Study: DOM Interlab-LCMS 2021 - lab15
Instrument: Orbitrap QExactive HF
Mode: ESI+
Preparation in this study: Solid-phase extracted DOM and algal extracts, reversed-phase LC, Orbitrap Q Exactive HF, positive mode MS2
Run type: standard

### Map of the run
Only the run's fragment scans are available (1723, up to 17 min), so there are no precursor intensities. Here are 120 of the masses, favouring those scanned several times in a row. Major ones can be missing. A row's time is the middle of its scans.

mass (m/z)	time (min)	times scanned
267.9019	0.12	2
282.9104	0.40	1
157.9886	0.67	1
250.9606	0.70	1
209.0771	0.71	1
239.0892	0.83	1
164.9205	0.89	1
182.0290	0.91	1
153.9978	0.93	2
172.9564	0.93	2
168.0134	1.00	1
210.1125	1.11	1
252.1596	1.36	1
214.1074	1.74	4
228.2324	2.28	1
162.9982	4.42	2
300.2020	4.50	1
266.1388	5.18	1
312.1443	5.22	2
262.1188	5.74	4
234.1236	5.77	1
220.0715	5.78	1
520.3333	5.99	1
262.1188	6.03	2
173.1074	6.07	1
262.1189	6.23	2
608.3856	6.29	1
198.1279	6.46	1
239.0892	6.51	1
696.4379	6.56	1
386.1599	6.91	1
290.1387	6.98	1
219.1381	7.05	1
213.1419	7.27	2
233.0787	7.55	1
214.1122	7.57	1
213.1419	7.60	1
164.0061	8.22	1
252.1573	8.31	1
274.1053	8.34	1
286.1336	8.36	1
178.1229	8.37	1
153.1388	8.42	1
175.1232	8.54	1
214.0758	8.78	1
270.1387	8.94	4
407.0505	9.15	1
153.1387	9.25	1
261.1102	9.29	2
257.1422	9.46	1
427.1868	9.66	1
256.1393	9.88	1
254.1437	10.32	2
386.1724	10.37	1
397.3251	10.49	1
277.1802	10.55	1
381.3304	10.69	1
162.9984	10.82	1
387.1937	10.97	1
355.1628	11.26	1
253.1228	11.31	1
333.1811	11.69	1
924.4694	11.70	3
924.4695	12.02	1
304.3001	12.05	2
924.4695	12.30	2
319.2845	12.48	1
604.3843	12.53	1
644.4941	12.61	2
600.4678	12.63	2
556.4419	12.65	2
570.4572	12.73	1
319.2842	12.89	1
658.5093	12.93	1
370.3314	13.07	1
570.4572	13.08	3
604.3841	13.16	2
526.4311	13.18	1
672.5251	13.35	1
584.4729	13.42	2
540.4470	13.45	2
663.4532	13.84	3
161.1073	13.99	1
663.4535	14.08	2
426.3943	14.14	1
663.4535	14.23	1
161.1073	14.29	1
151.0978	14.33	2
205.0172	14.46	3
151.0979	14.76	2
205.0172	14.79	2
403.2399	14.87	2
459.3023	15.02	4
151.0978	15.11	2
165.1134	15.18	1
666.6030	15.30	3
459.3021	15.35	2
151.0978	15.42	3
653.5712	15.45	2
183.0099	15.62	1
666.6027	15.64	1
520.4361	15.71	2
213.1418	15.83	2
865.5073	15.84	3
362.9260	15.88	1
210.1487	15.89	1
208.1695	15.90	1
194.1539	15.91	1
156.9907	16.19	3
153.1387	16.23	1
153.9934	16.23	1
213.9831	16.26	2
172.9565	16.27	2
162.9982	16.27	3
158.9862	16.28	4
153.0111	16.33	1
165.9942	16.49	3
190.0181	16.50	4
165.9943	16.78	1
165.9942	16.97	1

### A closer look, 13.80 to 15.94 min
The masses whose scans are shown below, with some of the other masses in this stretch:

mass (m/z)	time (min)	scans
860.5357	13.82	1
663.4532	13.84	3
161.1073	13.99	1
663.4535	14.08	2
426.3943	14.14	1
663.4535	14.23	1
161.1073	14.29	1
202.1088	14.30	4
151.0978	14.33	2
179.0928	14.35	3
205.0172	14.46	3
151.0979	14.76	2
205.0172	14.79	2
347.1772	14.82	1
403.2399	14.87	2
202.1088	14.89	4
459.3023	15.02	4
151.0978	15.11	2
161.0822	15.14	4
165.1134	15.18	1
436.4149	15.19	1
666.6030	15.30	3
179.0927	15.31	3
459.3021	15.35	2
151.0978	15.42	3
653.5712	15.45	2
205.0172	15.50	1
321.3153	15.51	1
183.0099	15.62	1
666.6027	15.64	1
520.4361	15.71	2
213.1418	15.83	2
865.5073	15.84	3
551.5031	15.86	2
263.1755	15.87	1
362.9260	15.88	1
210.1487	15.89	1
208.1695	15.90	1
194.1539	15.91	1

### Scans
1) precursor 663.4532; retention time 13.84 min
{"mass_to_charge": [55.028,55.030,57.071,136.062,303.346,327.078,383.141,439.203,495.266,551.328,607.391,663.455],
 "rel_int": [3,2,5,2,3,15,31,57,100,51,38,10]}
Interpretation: Tris(2,4-di-tert-butylphenyl)phosphate, C42H63O4P, [M+H]+, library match (level 2). SMILES CC(C)(C)c1ccc(OP(=O)(Oc2ccc(C(C)(C)C)cc2C(C)(C)C)Oc2ccc(C(C)(C)C)cc2C(C)(C)C)c(C(C)(C)C)c1.
Peak formulas, by exact mass:
- 383.141 C22H24O4P+
- 439.203 C26H32O4P+
- 607.391 C38H56O4P+
- 663.455 C42H64O4P+ precursor

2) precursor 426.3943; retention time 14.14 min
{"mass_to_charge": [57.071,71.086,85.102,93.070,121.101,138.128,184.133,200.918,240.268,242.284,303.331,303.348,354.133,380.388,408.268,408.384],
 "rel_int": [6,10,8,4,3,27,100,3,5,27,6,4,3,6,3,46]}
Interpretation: C26H52NO3+; most likely C26H51NO3 as [M+H]+. No structure assigned. Likely class: Fatty Acyls.
Candidates for C26H51NO3 [M+H]+, with the chance of each:
- CCCCCCCCCCCCCCCCNC(=O)CCCCCCCCC(=O)O (in silico): 20%
- none of these: 80%
Peak formulas, by exact mass:
- 57.071 C4H9+
- 71.086 C5H11+
- 85.102 C6H13+
- 93.070 C7H9+
- 138.128 C9H16N+
- 184.133 C10H18NO2+
- 408.384 C26H50NO2+

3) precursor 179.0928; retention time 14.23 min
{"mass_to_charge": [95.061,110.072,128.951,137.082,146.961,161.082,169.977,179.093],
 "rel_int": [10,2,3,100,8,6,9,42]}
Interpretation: The ion is C8H11N4O+.
Peak formulas, by exact mass:
- 95.061 C5H7N2+
- 137.082 C6H9N4+
- 161.082 C8H9N4+
- 179.093 C8H11N4O+ precursor

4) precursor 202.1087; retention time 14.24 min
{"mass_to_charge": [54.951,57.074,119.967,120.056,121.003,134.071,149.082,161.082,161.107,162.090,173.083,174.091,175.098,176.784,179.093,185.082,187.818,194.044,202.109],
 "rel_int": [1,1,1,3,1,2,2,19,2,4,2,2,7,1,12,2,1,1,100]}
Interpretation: The ion is C10H12N5+.
Peak formulas, by exact mass:
- 120.056 C6H6N3+
- 134.071 C7H8N3+
- 149.082 C7H9N4+
- 161.082 C8H9N4+
- 162.090 C8H10N4+•
- 173.083 C9H9N4+
- 174.091 C9H10N4+•
- 175.098 C9H11N4+
- 185.082 C10H9N4+
- 202.109 C10H12N5+ precursor

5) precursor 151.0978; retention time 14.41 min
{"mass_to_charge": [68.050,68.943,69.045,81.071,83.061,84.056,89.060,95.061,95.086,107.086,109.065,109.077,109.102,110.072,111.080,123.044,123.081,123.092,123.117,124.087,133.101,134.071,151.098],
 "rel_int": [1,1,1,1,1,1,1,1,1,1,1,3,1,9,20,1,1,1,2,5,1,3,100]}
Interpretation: The ion is C7H11N4+.
Peak formulas, by exact mass:
- 68.050 C4H6N+
- 69.045 C3H5N2+
- 84.056 C3H6N3+
- 109.077 C6H9N2+
- 110.072 C5H8N3+
- 124.087 C6H10N3+
- 134.071 C7H8N3+
- 151.098 C7H11N4+ precursor

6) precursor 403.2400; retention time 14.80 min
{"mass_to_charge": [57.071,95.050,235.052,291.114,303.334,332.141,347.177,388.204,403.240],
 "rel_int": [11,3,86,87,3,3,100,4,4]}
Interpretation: C24H36O3P+; most likely C24H35O3P as [M+H]+. No structure assigned.
Candidates for C24H35O3P [M+H]+, with the chance of each:
- CC(C)(C)c1ccc(OP(O)Oc2ccc(C(C)(C)C)cc2C(C)(C)C)cc1: 12%
- CC(C)(C)c1ccc(OP(O)Oc2ccccc2C(C)(C)C)c(C(C)(C)C)c1: 9%
- CCCCOP(Oc1ccc(C(C)(C)C)cc1)Oc1ccc(C(C)(C)C)cc1 (in silico): 4%
- none of these: 75%
Peak formulas, by exact mass:
- 57.071 C4H9+
- 235.052 C12H12O3P+
- 291.114 C16H20O3P+
- 347.177 C20H28O3P+
- 403.240 C24H36O3P+ precursor

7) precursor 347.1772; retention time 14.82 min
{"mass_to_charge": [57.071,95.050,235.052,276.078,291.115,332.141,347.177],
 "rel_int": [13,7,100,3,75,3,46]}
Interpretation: C20H28O3P+; most likely C20H27O3P as [M+H]+. No structure assigned.
Candidates for C20H27O3P [M+H]+, with the chance of each:
- CC(C)(C)c1ccc(O[PH](=O)Oc2ccc(C(C)(C)C)cc2)cc1 (in silico): 11%
- bis(4-butan-2-ylphenyl) hydrogen phosphite, CCC(C)c1ccc(OP(O)Oc2ccc(C(C)CC)cc2)cc1: 6%
- bis(3-tert-butylphenyl) hydrogen phosphite, CC(C)(C)c1cccc(OP(O)Oc2cccc(C(C)(C)C)c2)c1: 4%
- CC(C)(C)c1ccccc1O[PH](=O)Oc1ccccc1C(C)(C)C (in silico): 3%
- (4-tert-butylphenoxy)-(4-tert-butylphenyl)phosphinic acid, CC(C)(C)c1ccc(OP(=O)(O)c2ccc(C(C)(C)C)cc2)cc1: 3%
- none of these: 73%
Peak formulas, by exact mass:
- 57.071 C4H9+
- 235.052 C12H12O3P+
- 291.115 C16H20O3P+
- 347.177 C20H28O3P+ precursor

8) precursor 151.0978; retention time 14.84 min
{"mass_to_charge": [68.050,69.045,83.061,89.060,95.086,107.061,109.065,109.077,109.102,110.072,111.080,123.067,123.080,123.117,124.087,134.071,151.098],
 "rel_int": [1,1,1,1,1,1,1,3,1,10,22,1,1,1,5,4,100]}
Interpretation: The ion is C7H11N4+.
Peak formulas, by exact mass:
- 69.045 C3H5N2+
- 83.061 C4H7N2+
- 109.077 C6H9N2+
- 110.072 C5H8N3+
- 124.087 C6H10N3+
- 134.071 C7H8N3+
- 151.098 C7H11N4+ precursor

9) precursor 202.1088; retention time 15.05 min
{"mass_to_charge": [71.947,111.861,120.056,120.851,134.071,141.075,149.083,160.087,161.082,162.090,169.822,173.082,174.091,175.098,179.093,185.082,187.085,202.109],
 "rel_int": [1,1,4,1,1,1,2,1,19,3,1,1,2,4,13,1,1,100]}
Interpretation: The ion is C10H12N5+.
Peak formulas, by exact mass:
- 120.056 C6H6N3+
- 134.071 C7H8N3+
- 149.083 C7H9N4+
- 160.087 C9H10N3+
- 161.082 C8H9N4+
- 162.090 C8H10N4+•
- 175.098 C9H11N4+
- 185.082 C10H9N4+
- 202.109 C10H12N5+ precursor

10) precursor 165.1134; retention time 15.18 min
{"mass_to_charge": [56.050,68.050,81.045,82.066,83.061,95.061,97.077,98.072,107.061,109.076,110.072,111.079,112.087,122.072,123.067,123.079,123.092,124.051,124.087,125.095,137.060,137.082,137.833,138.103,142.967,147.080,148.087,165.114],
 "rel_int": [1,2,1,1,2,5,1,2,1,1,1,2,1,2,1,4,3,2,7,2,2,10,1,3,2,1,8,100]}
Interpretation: The ion is C8H13N4+.
Peak formulas, by exact mass:
- 56.050 C3H6N+
- 68.050 C4H6N+
- 81.045 C4H5N2+
- 82.066 C5H8N+
- 83.061 C4H7N2+
- 95.061 C5H7N2+
- 97.077 C5H9N2+
- 98.072 C4H8N3+
- 107.061 C6H7N2+
- 109.076 C6H9N2+
- 110.072 C5H8N3+
- 112.087 C5H10N3+
- 122.072 C6H8N3+
- 123.067 C5H7N4+
- 123.079 C6H9N3+•
- 123.092 C7H11N2+
- 124.087 C6H10N3+
- 137.082 C6H9N4+
- 138.103 C7H12N3+
- 148.087 C8H10N3+
- 165.114 C8H13N4+ precursor

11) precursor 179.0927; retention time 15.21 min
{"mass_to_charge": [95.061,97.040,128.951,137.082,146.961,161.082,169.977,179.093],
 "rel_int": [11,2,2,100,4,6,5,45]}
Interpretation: The ion is C8H11N4O+.
Peak formulas, by exact mass:
- 95.061 C5H7N2+
- 137.082 C6H9N4+
- 161.082 C8H9N4+
- 179.093 C8H11N4O+ precursor

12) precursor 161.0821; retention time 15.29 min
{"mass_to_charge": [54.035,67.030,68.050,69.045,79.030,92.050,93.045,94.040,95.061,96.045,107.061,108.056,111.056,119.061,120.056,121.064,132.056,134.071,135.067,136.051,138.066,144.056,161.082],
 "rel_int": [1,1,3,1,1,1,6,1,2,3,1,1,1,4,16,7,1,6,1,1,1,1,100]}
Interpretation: The ion is C8H9N4+.
Peak formulas, by exact mass:
- 54.035 C3H4N+
- 67.030 C3H3N2+
- 68.050 C4H6N+
- 69.045 C3H5N2+
- 79.030 C4H3N2+
- 92.050 C6H6N+
- 93.045 C5H5N2+
- 95.061 C5H7N2+
- 107.061 C6H7N2+
- 108.056 C5H6N3+
- 119.061 C7H7N2+
- 120.056 C6H6N3+
- 121.064 C6H7N3+•
- 132.056 C7H6N3+
- 134.071 C7H8N3+
- 144.056 C8H6N3+
- 161.082 C8H9N4+ precursor

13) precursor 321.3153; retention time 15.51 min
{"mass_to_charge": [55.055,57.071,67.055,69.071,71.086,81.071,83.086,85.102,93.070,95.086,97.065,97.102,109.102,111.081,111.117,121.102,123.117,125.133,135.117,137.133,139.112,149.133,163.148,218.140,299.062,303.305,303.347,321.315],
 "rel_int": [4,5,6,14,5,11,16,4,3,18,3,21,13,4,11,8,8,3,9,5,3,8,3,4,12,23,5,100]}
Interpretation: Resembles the [M+H-H2O]+ spectrum of FA 16:1 (m/z 237.2213); the precursor differs by +C6H12. Ion formula C22H41O+. Likely change: C6H12 more (longer chain). The formula is firmer than the structure.
Peak formulas, by exact mass:
- 55.055 C4H7+
- 57.071 C4H9+
- 67.055 C5H7+
- 69.071 C5H9+
- 71.086 C5H11+
- 81.071 C6H9+
- 83.086 C6H11+
- 85.102 C6H13+
- 93.070 C7H9+
- 95.086 C7H11+
- 97.065 C6H9O+
- 97.102 C7H13+
- 109.102 C8H13+
- 111.081 C7H11O+
- 111.117 C8H15+
- 121.102 C9H13+
- 123.117 C9H15+
- 125.133 C9H17+
- 135.117 C10H15+
- 137.133 C10H17+
- 139.112 C9H15O+
- 149.133 C11H17+
- 163.148 C12H19+
- 303.305 C22H39+
- 321.315 C22H41O+ precursor

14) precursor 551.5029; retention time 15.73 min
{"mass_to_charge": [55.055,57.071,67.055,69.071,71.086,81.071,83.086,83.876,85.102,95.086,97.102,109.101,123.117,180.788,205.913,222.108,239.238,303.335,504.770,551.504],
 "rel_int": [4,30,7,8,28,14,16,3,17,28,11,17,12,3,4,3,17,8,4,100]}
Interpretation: The ion is C35H67O4+. Likely class: Glycerolipids.
Peak formulas, by exact mass:
- 55.055 C4H7+
- 57.071 C4H9+
- 67.055 C5H7+
- 69.071 C5H9+
- 71.086 C5H11+
- 81.071 C6H9+
- 83.086 C6H11+
- 85.102 C6H13+
- 95.086 C7H11+
- 97.102 C7H13+
- 109.101 C8H13+
- 123.117 C9H15+
- 239.238 C16H31O+
- 551.504 C35H67O4+ precursor

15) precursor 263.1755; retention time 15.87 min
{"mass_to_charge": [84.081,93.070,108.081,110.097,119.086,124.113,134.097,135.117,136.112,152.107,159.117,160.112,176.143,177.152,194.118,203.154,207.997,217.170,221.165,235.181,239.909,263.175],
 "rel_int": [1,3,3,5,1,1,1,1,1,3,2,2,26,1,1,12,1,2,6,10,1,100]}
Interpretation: The ion is C15H23N2O2+.
Peak formulas, by exact mass:
- 84.081 C5H10N+
- 93.070 C7H9+
- 108.081 C7H10N+
- 110.097 C7H12N+
- 119.086 C9H11+
- 134.097 C9H12N+
- 135.117 C10H15+
- 152.107 C9H14NO+
- 159.117 C12H15+
- 160.112 C11H14N+
- 176.143 C12H18N+
- 203.154 C13H19N2+
- 217.170 C14H21N2+
- 221.165 C13H21N2O+
- 235.181 C14H23N2O+
- 263.175 C15H23N2O2+ precursor

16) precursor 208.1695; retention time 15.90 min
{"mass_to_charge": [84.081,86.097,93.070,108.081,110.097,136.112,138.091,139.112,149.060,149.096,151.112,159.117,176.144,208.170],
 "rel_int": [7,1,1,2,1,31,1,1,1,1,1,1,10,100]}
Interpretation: The ion is C13H22NO+.
Peak formulas, by exact mass:
- 84.081 C5H10N+
- 108.081 C7H10N+
- 136.112 C9H14N+
- 176.144 C12H18N+
- 208.170 C13H22NO+ precursor

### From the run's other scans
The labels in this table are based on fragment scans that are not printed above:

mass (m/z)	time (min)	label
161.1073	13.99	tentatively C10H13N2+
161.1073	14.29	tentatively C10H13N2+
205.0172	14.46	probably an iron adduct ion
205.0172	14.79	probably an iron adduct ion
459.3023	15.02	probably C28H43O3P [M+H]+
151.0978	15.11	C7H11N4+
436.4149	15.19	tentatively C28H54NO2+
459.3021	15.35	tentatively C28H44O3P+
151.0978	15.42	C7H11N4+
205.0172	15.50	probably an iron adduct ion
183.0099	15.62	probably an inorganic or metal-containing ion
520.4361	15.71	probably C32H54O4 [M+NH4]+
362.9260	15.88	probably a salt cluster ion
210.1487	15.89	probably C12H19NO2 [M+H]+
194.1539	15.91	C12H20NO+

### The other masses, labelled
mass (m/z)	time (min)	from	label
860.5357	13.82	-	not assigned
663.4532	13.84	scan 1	putatively Tris(2,4-di-tert-butylphenyl)phosphate, C42H63O4P [M+H]+, usually a lab contaminant
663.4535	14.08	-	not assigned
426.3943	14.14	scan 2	probably C26H51NO3 [M+H]+
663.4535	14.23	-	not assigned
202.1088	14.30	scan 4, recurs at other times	C10H12N5+ (perhaps background, or a peak's tail)
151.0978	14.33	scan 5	C7H11N4+
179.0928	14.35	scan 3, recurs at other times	C8H11N4O+ (perhaps background, or a peak's tail)
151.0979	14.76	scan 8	C7H11N4+
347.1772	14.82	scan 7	probably C20H27O3P [M+H]+
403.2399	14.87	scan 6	probably C24H35O3P [M+H]+
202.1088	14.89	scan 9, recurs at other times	C10H12N5+ (perhaps background, or a peak's tail)
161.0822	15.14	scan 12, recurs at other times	C8H9N4+ (perhaps background, or a peak's tail)
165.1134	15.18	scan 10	C8H13N4+
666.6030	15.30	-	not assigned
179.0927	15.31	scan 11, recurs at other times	C8H11N4O+ (perhaps background, or a peak's tail)
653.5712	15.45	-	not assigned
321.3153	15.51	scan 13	C22H41O+
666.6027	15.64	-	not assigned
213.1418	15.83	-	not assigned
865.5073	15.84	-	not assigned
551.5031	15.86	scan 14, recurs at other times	C35H67O4+ (perhaps background, or a peak's tail)
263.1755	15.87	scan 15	C15H23N2O2+
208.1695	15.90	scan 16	C13H22NO+